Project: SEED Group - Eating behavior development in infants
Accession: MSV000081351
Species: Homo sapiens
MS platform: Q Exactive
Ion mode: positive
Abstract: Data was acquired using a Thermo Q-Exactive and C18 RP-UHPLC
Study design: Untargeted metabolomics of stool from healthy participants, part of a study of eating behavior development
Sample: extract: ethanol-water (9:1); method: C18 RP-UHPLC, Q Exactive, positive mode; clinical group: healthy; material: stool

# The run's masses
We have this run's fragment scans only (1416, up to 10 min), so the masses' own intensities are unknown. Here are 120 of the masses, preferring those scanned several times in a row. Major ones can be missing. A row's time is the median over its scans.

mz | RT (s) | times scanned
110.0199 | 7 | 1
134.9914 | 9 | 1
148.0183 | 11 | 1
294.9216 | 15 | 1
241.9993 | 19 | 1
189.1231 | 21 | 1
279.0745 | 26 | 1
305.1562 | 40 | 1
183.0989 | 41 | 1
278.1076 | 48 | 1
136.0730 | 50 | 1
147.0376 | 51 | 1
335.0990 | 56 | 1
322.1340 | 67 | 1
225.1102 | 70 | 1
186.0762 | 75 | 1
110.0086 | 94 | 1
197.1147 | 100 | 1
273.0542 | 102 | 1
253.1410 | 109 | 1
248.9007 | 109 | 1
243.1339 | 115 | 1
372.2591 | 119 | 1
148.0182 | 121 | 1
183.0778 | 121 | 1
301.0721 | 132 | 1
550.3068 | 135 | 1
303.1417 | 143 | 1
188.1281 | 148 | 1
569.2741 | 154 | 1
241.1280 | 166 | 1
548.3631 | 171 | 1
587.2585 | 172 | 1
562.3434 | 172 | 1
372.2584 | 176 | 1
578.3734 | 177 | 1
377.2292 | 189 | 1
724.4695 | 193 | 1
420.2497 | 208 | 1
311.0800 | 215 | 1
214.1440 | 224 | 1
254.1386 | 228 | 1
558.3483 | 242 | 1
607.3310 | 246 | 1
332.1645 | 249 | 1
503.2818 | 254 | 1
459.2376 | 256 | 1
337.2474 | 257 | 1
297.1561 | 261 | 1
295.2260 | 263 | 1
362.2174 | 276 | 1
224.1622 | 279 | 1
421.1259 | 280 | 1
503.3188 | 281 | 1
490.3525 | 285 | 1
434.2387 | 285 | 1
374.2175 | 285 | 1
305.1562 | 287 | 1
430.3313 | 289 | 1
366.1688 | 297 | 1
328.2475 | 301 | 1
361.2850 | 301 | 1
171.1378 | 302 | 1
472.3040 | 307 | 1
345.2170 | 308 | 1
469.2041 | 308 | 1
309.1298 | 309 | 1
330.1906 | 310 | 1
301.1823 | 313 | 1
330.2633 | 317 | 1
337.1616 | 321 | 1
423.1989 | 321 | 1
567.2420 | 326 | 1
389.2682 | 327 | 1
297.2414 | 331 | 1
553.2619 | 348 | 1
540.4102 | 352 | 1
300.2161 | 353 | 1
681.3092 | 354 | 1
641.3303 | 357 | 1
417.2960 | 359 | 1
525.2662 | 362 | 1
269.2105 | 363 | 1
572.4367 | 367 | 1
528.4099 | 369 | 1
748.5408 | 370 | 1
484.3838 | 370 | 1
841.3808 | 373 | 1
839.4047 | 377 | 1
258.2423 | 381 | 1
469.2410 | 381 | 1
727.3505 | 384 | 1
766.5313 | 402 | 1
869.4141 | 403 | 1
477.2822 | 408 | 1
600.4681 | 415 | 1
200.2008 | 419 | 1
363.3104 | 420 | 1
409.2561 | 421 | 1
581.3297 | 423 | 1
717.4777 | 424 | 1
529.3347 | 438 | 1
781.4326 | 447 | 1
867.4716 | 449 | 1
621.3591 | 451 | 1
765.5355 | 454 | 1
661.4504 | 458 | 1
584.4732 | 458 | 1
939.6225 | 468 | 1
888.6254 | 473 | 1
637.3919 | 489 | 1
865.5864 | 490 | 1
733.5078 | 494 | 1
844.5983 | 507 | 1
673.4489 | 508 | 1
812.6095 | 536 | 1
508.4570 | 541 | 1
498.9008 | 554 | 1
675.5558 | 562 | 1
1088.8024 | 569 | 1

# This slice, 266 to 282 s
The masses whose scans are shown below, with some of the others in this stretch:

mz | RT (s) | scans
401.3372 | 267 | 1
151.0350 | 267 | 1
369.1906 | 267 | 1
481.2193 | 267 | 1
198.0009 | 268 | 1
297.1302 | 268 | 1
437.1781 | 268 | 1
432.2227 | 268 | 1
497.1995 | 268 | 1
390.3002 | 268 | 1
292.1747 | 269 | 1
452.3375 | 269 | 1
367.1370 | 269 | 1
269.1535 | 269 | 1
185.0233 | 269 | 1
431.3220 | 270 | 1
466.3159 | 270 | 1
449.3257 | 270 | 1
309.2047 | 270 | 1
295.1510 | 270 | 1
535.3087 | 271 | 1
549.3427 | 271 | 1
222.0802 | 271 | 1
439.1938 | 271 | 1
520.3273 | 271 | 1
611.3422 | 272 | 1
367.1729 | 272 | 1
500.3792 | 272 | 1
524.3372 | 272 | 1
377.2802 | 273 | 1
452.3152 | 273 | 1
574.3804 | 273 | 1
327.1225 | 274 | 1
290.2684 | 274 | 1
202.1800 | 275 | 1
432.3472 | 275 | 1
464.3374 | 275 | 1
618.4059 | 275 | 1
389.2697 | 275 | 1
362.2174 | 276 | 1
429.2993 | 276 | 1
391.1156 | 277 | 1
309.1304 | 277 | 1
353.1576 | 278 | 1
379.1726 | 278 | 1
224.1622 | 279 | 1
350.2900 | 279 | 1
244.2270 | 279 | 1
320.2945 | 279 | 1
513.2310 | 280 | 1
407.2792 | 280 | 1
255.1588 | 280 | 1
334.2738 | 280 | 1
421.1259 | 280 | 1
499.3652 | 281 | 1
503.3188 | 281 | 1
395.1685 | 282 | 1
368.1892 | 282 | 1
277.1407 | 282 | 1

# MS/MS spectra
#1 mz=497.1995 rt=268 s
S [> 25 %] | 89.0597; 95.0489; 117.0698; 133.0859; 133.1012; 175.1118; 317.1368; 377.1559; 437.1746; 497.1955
Losses from the precursor: C6H12O6 to 317.1368. Low-mass fragments fit 117.0698 C9H9+, 89.0597 C4H9O2+. No confident formula. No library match.

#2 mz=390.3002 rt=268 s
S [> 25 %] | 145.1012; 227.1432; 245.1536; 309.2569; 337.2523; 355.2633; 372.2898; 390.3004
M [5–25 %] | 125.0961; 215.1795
Ion formula C24H40NO3+; adduct and structure open. Likely class: Steroids and steroid derivatives.
Peak assignments:
- 390.3004 C24H40NO3+ (precursor)
- 372.2898 C24H38NO2+ loss of H2O
- 355.2633 C24H35O2+ loss of H2O + NH3
- 337.2523 C24H33O+ loss of 2 H2O + NH3
- 309.2569 C23H33+
- 245.1536 C16H21O2+
- 215.1795 C16H23+
- 145.1012 C11H13+
- 125.0961 C8H13O+

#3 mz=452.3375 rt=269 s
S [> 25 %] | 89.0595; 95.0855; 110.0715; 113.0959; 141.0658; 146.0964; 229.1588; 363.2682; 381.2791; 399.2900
C26H46NO5+; most likely C26H45NO5 as [M+H]+. No structure assigned. Likely class: Steroids and steroid derivatives. A better scan would help confirm this.
Peak assignments:
- 399.2900 C26H39O3+ loss of 2 H2O + NH3
- 381.2791 C26H37O2+
- 363.2682 C26H35O+
- 229.1588 C16H21O+
- 146.0964 C10H12N+
- 113.0959 C7H13O+
- 95.0855 C7H11+

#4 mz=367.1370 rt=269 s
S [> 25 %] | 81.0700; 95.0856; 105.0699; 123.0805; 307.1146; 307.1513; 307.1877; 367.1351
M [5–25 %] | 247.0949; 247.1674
C16H24NaO8+; most likely C16H24O8 as [M+Na]+. No structure assigned.
Peak assignments:
- 367.1351 C16H24NaO8+ (precursor)
- 307.1146 C14H20NaO6+ loss of C2H4O2
- 247.0949 C12H16NaO4+
- 123.0805 C8H11O+
- 105.0699 C8H9+
- 95.0856 C7H11+
- 81.0700 C6H9+
Candidates for C16H24O8 [M+Na]+, with the chance of each:
- 0.20 CC(=O)OC1C(C)C(C)C(OC(C)=O)C(OC(C)=O)C1OC(C)=O
- 0.05 [(2R,3S)-2,3,5-triacetyloxyoct-7-enyl] acetate, C=CCC(CC(OC(C)=O)C(COC(C)=O)OC(C)=O)OC(C)=O
- 0.03 (2,3,4-triacetyloxy-5-methylcyclohexyl)methyl acetate, CC(=O)OCC1CC(C)C(OC(C)=O)C(OC(C)=O)C1OC(C)=O
- 0.72 other

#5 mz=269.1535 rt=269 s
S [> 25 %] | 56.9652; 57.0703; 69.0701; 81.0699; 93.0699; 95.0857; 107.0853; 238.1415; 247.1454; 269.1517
Ion formula probably C18H21O2+.
Peak assignments:
- 269.1517 C18H21O2+ (precursor)
- 107.0853 C8H11+
- 95.0857 C7H11+
- 93.0699 C7H9+
- 81.0699 C6H9+
- 69.0701 C5H9+
- 57.0703 C4H9+

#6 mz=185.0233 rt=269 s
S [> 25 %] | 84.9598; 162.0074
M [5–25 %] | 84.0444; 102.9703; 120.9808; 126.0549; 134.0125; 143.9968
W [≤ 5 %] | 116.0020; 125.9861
Reads as calcium adduct ion (CaC5H9N2O3+).

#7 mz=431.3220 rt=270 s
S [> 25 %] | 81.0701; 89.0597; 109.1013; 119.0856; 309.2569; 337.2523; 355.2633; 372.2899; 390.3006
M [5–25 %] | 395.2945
Low-mass fragments fit 119.0856 C9H11+, 109.1013 C8H13+, 89.0597 C4H9O2+, 81.0701 C6H9+. No confident formula. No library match.

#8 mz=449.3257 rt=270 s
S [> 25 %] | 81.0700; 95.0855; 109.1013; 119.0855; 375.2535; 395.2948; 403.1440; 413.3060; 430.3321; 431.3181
Ion formula C27H45O5+; adduct and structure open.
Peak assignments:
- 413.3060 C27H41O3+ loss of 2 H2O
- 395.2948 C27H39O2+ loss of 3 H2O
- 375.2535 C23H35O4+ loss of C4H10O
- 119.0855 C9H11+
- 109.1013 C8H13+
- 95.0855 C7H11+
- 81.0700 C6H9+

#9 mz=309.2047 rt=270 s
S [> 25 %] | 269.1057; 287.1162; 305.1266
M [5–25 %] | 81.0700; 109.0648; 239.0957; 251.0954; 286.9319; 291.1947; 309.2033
Ion formula probably C18H29O4+. A better scan would help confirm this. Much of the strong signal is not assigned to this ion.

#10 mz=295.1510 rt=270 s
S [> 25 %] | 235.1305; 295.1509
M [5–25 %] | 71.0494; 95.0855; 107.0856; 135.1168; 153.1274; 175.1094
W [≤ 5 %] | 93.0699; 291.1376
C14H24NaO5+; most likely C14H24O5 as [M+Na]+. No structure assigned. A better scan would help confirm this.
Peak assignments:
- 295.1509 C14H24NaO5+ (precursor)
- 235.1305 C12H20NaO3+ loss of C2H4O2
- 175.1094 C10H16NaO+
- 153.1274 C10H17O+
- 135.1168 C10H15+
- 107.0856 C8H11+
- 95.0855 C7H11+
- 93.0699 C7H9+
- 71.0494 C4H7O+

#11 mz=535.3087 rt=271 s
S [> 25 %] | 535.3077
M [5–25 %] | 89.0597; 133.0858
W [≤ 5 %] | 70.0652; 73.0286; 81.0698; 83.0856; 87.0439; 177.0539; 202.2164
Low-mass fragments fit 89.0597 C4H9O2+, 87.0439 C4H7O2+, 83.0856 C6H11+, 81.0698 C6H9+, 73.0286 C3H5O2+, 70.0652 C4H8N+. No confident formula. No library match.

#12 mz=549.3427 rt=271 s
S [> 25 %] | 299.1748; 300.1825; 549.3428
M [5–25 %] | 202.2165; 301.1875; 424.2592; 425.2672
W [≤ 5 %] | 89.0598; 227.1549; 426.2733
Ranked ion formulas (unconfirmed): C32H45N4O4+, score 0.11. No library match.

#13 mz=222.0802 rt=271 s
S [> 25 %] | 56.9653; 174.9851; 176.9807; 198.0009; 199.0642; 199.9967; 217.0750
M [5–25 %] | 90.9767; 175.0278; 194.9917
No confident formula. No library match.

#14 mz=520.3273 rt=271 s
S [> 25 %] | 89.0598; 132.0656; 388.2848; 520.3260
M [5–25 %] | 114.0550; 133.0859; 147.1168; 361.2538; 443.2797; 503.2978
Ion formula probably C29H46NO7+.
Peak assignments:
- 520.3260 C29H46NO7+ (precursor)
- 443.2797 C27H39O5+ loss of C2H7NO2
- 388.2848 C24H38NO3+
- 361.2538 C26H33O+
- 147.1168 C11H15+
- 132.0656 C5H10NO3+
- 114.0550 C5H8NO2+

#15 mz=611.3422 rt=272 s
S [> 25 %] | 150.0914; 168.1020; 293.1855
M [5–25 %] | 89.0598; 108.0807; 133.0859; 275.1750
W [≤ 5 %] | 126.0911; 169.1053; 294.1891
Ion formula probably C33H47N4O7+. Likely class: Tetrapyrroles and derivatives.
Peak assignments:
- 293.1855 C16H25N2O3+
- 275.1750 C16H23N2O2+
- 168.1020 C9H14NO2+
- 150.0914 C9H12NO+
- 126.0911 C7H12NO+
- 108.0807 C7H10N+

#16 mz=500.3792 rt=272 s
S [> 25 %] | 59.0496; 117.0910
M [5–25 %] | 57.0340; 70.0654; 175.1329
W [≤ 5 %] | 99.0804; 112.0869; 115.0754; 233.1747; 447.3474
[M+NH4]+ of C24H50O9, probably PPG (8), CC(O)COC(C)COC(C)COC(C)COC(C)COC(C)COC(C)COC(C)CO. Likely class: Organooxygen compounds.
Peak assignments:
- 233.1747 C12H25O4+
- 175.1329 C9H19O3+
- 117.0910 C6H13O2+
- 115.0754 C6H11O2+
- 59.0496 C3H7O+
- 57.0340 C3H5O+
Candidates for C24H50O9 [M+NH4]+, with the chance of each:
- 0.72 PPG (8), CC(O)COC(C)COC(C)COC(C)COC(C)COC(C)COC(C)COC(C)CO
- 0.06 CC(O)COC(C)COC(C)COC(C)COCC(C)OCC(C)OCC(C)OCC(C)O
- 0.22 other

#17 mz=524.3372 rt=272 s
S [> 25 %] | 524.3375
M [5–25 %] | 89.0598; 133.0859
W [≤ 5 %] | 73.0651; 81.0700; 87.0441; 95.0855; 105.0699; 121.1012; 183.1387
Low-mass fragments fit 121.1012 C9H13+, 105.0699 C8H9+, 95.0855 C7H11+, 89.0598 C4H9O2+, 87.0441 C4H7O2+, 81.0700 C6H9+, 73.0651 C4H9O+. No confident formula. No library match.

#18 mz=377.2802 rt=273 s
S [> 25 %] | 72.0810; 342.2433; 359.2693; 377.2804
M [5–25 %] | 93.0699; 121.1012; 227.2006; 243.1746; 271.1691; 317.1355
Ion formula C22H37N2O3+; adduct and structure open.
Peak assignments:
- 377.2804 C22H37N2O3+ (precursor)
- 359.2693 C22H35N2O2+ loss of H2O
- 342.2433 C22H32NO2+ loss of H2O + NH3
- 243.1746 C17H23O+
- 227.2006 C14H27O2+
- 121.1012 C9H13+
- 93.0699 C7H9+
- 72.0810 C4H10N+

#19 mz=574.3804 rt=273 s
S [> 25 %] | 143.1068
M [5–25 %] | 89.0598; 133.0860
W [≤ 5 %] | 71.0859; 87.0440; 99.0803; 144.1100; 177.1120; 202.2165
[M+NH4]+ of C26H52O12, probably CCCCCC(=O)OCCOCCOCCOCCOCCOCCOCCOCCOCCOCCO. Likely class: Fatty Acyls.
Peak assignments:
- 202.2165 C12H28NO+
- 143.1068 C8H15O2+
- 89.0598 C4H9O2+
Candidates for C26H52O12 [M+NH4]+, with the chance of each:
- 0.73 CCCCCC(=O)OCCOCCOCCOCCOCCOCCOCCOCCOCCOCCO
- 0.27 other

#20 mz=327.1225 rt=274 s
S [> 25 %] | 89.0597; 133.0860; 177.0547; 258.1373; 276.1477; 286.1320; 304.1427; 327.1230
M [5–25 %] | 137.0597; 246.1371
C19H19O5+; most likely C19H18O5 as [M+H]+. No structure assigned.

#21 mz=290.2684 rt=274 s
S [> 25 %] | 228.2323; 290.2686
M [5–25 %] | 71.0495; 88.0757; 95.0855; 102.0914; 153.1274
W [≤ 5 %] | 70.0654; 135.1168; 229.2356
Likely 2-[decyl-[2-(2-hydroxyethoxy)ethyl]amino]ethanol, CCCCCCCCCCN(CCO)CCOCCO or a close isomer (C16H35NO3, [M+H]+). Likely class: Organonitrogen compounds.
Peak assignments:
- 290.2686 C16H36NO3+ (precursor)
- 228.2323 C14H30NO+ loss of C2H6O2
- 153.1274 C10H17O+
- 135.1168 C10H15+
- 102.0914 C5H12NO+
- 95.0855 C7H11+
- 88.0757 C4H10NO+
- 71.0495 C4H7O+
- 70.0654 C4H8N+

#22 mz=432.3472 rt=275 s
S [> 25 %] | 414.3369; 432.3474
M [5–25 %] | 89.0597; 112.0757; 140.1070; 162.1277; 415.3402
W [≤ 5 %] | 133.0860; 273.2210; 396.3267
C27H46NO3+; most likely C27H45NO3 as [M+H]+. No structure assigned. Likely class: Steroids and steroid derivatives.
Peak assignments:
- 432.3474 C27H46NO3+ (precursor)
- 414.3369 C27H44NO2+ loss of H2O
- 396.3267 C27H42NO+ loss of 2 H2O
- 273.2210 C19H29O+
- 162.1277 C11H16N+
- 140.1070 C8H14NO+
- 112.0757 C6H10NO+

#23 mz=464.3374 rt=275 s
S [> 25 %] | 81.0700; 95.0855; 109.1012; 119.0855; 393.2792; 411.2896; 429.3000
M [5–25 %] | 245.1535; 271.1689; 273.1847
C27H46NO5+; most likely C27H42O5 as [M+NH4]+. No structure assigned.
Peak assignments:
- 429.3000 C27H41O4+ loss of H2O + NH3
- 411.2896 C27H39O3+ loss of 2 H2O + NH3
- 393.2792 C27H37O2+
- 273.1847 C18H25O2+
- 245.1535 C16H21O2+
- 119.0855 C9H11+
- 109.1012 C8H13+
- 95.0855 C7H11+
- 81.0700 C6H9+

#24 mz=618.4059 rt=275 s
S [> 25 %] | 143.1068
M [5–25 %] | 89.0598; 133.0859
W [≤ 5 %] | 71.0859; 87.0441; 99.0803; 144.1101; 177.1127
[M+NH4]+ of C28H56O13, probably CCCCCC(=O)OCCOCCOCCOCCOCCOCCOCCOCCOCCOCCOCCO.
Peak assignments:
- 143.1068 C8H15O2+
- 89.0598 C4H9O2+
Candidates for C28H56O13 [M+NH4]+, with the chance of each:
- 0.72 CCCCCC(=O)OCCOCCOCCOCCOCCOCCOCCOCCOCCOCCOCCO
- 0.03 CCC(C)(C)C(=O)OCCOCCOCCOCCOCCOCCOCCOCCOCCOCCOCCO
- 0.25 other

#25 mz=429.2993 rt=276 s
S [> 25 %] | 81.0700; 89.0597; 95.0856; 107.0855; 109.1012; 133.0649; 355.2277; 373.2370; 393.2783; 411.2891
Appears at about the same time as scan 23, and the two masses fit one molecule, C27H42O5, as [M+NH4]+ there and [M+H-H2O]+ here. So this ion is probably C27H41O4+.
Peak assignments:
- 411.2891 C27H39O3+ loss of H2O
- 393.2783 C27H37O2+ loss of 2 H2O
- 373.2370 C23H33O4+ loss of C4H8
- 355.2277 C23H31O3+ loss of C4H10O
- 133.0649 C9H9O+
- 109.1012 C8H13+
- 107.0855 C8H11+
- 95.0856 C7H11+
- 81.0700 C6H9+

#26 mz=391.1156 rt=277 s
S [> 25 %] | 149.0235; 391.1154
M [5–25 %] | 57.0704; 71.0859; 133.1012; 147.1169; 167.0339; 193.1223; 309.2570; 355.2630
C21H20NaO6+; most likely C21H20O6 as [M+Na]+. No structure assigned.
Peak assignments:
- 391.1154 C21H20NaO6+ (precursor)
- 167.0339 C8H7O4+
- 149.0235 C8H5O3+
- 147.1169 C11H15+
- 71.0859 C5H11+
- 57.0704 C4H9+

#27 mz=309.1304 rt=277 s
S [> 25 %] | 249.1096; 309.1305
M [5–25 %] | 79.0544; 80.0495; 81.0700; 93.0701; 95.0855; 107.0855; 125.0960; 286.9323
Ion formula probably C14H22NaO6+.
Peak assignments:
- 309.1305 C14H22NaO6+ (precursor)
- 249.1096 C12H18NaO4+ loss of C2H4O2
- 125.0960 C8H13O+
- 107.0855 C8H11+
- 95.0855 C7H11+
- 93.0701 C7H9+
- 81.0700 C6H9+
- 79.0544 C6H7+

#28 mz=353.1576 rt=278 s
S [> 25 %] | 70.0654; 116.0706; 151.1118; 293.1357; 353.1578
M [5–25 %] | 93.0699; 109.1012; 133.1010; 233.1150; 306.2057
Losses from the precursor: C2H4O2 to 293.1357. Low-mass fragments fit 151.1118 C10H15O+, 116.0706 C5H10NO2+, 109.1012 C8H13+, 93.0699 C7H9+, 70.0654 C4H8N+. No confident formula. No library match.

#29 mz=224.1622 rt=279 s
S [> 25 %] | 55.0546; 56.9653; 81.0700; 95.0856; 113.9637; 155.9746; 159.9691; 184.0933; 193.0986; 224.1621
Ion formula C11H23NNaO2+; adduct and structure open. Another ion of the same compound would help confirm this. Much of the strong signal is not assigned to this ion.

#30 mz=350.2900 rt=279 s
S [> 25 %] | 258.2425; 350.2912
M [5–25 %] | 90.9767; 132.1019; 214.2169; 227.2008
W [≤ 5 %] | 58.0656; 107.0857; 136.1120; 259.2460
C18H40NO5+; most likely C18H40NO5 as [M]+. No structure assigned.
Peak assignments:
- 350.2912 C18H40NO5+ (precursor)
- 258.2425 C15H32NO2+ loss of C3H8O3
- 214.2169 C13H28NO+
- 136.1120 C9H14N+
- 132.1019 C6H14NO2+
- 107.0857 C8H11+
- 58.0656 C3H8N+
Candidates for C18H40NO5 [M]+, with the chance of each:
- 0.18 CCCCCCCCCC[N+](CCO)(CC(O)CO)CC(O)CO (in silico)
- 0.82 other

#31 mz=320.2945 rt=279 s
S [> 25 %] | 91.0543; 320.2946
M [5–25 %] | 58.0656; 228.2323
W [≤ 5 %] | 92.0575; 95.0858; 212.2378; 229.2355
C21H38NO+; most likely C21H38NO as [M]+. No structure assigned.
Peak assignments:
- 320.2946 C21H38NO+ (precursor)
- 228.2323 C14H30NO+ loss of C7H8
- 91.0543 C7H7+
- 58.0656 C3H8N+
Candidates for C21H38NO [M]+, with the chance of each:
- 0.48 benzyl-(12-hydroxydodecyl)-dimethylazanium, C[N+](C)(CCCCCCCCCCCCO)Cc1ccccc1
- 0.12 benzyl-(2-hydroxydodecyl)-dimethylazanium, CCCCCCCCCCC(O)C[N+](C)(C)Cc1ccccc1
- 0.10 benzyl-(11-hydroxydodecyl)-dimethylazanium, CC(O)CCCCCCCCCC[N+](C)(C)Cc1ccccc1
- 0.30 other

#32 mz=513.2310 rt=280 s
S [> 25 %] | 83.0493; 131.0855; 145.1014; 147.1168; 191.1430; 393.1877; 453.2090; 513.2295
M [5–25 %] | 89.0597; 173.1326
C23H38NaO11+; most likely C23H38O11 as [M+Na]+. No structure assigned. Another ion of the same compound would help confirm this.
Peak assignments:
- 513.2295 C23H38NaO11+ (precursor)
- 453.2090 C21H34NaO9+ loss of C2H4O2
- 393.1877 C19H30NaO7+
- 191.1430 C13H19O+
- 173.1326 C13H17+
- 147.1168 C11H15+
- 145.1014 C11H13+
- 131.0855 C10H11+
- 89.0597 C4H9O2+
- 83.0493 C5H7O+

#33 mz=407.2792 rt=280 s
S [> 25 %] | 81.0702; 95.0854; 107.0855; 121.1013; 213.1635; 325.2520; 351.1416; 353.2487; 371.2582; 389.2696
C24H39O5+; most likely C24H38O5 as [M+H]+. No structure assigned. Likely class: Steroids and steroid derivatives.
Peak assignments:
- 389.2696 C24H37O4+ loss of H2O
- 371.2582 C24H35O3+ loss of 2 H2O
- 353.2487 C24H33O2+ loss of 3 H2O
- 325.2520 C23H33O+
- 213.1635 C16H21+
- 121.1013 C9H13+
- 107.0855 C8H11+
- 95.0854 C7H11+
- 81.0702 C6H9+

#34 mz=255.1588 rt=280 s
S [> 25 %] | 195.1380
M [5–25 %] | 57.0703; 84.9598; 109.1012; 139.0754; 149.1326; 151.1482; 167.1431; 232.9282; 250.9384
C14H23O4+; most likely C14H22O4 as [M+H]+. No structure assigned.
Peak assignments:
- 195.1380 C12H19O2+ loss of C2H4O2
- 167.1431 C11H19O+ loss of C3H4O3
- 151.1482 C11H19+
- 149.1326 C11H17+
- 139.0754 C8H11O2+
- 109.1012 C8H13+
- 57.0703 C4H9+

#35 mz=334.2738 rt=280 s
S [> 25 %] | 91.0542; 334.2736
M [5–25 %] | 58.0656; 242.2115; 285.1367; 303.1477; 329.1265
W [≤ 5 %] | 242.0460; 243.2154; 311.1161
C21H36NO2+; most likely C21H36NO2 as [M]+. No structure assigned. A better scan would help confirm this.
Peak assignments:
- 334.2736 C21H36NO2+ (precursor)
- 242.2115 C14H28NO2+ loss of C7H8
- 91.0542 C7H7+
- 58.0656 C3H8N+
Candidates for C21H36NO2 [M]+, with the chance of each:
- 0.20 C[N+](C)(CCCCCCCCCCCC(=O)O)Cc1ccccc1 (in silico)
- 0.80 other

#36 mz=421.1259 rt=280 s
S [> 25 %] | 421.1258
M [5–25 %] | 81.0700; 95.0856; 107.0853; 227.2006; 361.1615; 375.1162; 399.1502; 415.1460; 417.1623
Ion formula probably C22H22NaO7+.
Peak assignments:
- 421.1258 C22H22NaO7+ (precursor)
- 107.0853 C8H11+
- 95.0856 C7H11+
- 81.0700 C6H9+

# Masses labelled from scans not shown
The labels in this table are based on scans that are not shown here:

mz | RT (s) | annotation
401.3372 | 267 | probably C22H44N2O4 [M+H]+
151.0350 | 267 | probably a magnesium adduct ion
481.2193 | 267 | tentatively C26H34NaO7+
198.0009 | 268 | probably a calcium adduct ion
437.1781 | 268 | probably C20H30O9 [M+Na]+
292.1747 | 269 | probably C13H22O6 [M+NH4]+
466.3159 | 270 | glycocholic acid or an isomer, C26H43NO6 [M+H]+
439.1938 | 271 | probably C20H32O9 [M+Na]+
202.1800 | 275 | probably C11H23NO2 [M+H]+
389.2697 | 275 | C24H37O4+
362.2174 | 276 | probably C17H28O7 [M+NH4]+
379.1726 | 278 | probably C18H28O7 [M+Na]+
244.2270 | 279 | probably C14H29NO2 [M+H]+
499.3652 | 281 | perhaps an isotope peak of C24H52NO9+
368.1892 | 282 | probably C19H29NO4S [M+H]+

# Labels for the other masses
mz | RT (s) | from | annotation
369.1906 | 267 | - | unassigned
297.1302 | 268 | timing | probably [M+Na]+ of the molecule that gives 292.1747 (C13H22O6)
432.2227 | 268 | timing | probably [M+NH4]+ of the molecule that gives 437.1781 (C20H30O9)
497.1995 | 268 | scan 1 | unassigned
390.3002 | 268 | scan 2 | C24H40NO3+
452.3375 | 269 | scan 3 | probably C26H45NO5 [M+H]+
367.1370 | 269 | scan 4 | probably C16H24O8 [M+Na]+
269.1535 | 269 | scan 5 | tentatively C18H21O2+
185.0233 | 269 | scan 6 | probably a calcium adduct ion
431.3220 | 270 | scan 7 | unassigned
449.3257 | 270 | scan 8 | C27H45O5+
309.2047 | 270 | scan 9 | tentatively C18H29O4+ (the spectrum may be mixed)
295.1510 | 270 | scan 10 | probably C14H24O5 [M+Na]+
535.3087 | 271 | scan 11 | unassigned
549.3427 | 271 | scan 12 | unassigned
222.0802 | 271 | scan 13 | unassigned
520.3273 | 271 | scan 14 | tentatively C29H46NO7+
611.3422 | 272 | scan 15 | tentatively C33H47N4O7+
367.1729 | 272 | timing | probably [M+Na]+ of the molecule that gives 362.2174 (C17H28O7)
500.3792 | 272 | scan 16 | likely PPG (8), C24H50O9 [M+NH4]+, usually a lab contaminant
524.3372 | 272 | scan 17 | unassigned
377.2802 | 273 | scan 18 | C22H37N2O3+
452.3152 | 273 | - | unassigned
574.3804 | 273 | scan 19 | likely CCCCCC(=O)OCCOCCOCCOCCOCCOCCOCCOCCOCCOCCO, C26H52O12 [M+NH4]+, usually a lab contaminant
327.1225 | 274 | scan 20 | probably C19H18O5 [M+H]+
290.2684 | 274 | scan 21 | likely 2-[decyl-[2-(2-hydroxyethoxy)ethyl]amino]ethanol or an isomer, C16H35NO3 [M+H]+, usually a lab contaminant
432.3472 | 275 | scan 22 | probably C27H45NO3 [M+H]+
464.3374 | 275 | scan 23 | probably C27H42O5 [M+NH4]+
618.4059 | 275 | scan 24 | likely CCCCCC(=O)OCCOCCOCCOCCOCCOCCOCCOCCOCCOCCOCCO, C28H56O13 [M+NH4]+, usually a lab contaminant
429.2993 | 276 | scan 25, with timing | probably [M+H-H2O]+ of the molecule that gives 464.3374 (C27H42O5)
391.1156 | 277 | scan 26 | probably C21H20O6 [M+Na]+
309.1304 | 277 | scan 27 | tentatively C14H22NaO6+
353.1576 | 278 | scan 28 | unassigned
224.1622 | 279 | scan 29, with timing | probably [M+Na]+ of the molecule that gives 202.1800 (C11H23NO2)
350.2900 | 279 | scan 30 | probably C18H40NO5 [M]+
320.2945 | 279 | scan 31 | probably C21H38NO [M]+
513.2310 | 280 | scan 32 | probably C23H38O11 [M+Na]+
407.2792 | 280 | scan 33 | probably C24H38O5 [M+H]+
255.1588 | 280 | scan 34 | probably C14H22O4 [M+H]+
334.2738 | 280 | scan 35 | probably C21H36NO2 [M]+
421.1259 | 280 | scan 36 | tentatively C22H22NaO7+
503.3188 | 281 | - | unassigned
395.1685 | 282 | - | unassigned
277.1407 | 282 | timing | probably [M+Na]+ of the molecule that gives 255.1588 (C14H22O4)

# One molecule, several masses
- At 268 s, 2 masses probably come from one molecule, C20H30O9: 437.1781 [M+Na]+ and 432.2227 [M+NH4]+.
- At 269 s, 2 masses probably come from one molecule, C13H22O6: 292.1747 [M+NH4]+ and 297.1302 [M+Na]+.
- At 275 s, 2 masses probably come from one molecule, C11H23NO2: 202.1800 [M+H]+ and 224.1622 [M+Na]+.
- At 275 s, 2 masses probably come from one molecule, C27H42O5: 464.3374 [M+NH4]+ and 429.2993 [M+H-H2O]+.
- At 276 s, 2 masses probably come from one molecule, C17H28O7: 362.2174 [M+NH4]+ and 367.1729 [M+Na]+.
- At 280 s, 2 masses probably come from one molecule, C14H22O4: 255.1588 [M+H]+ and 277.1407 [M+Na]+.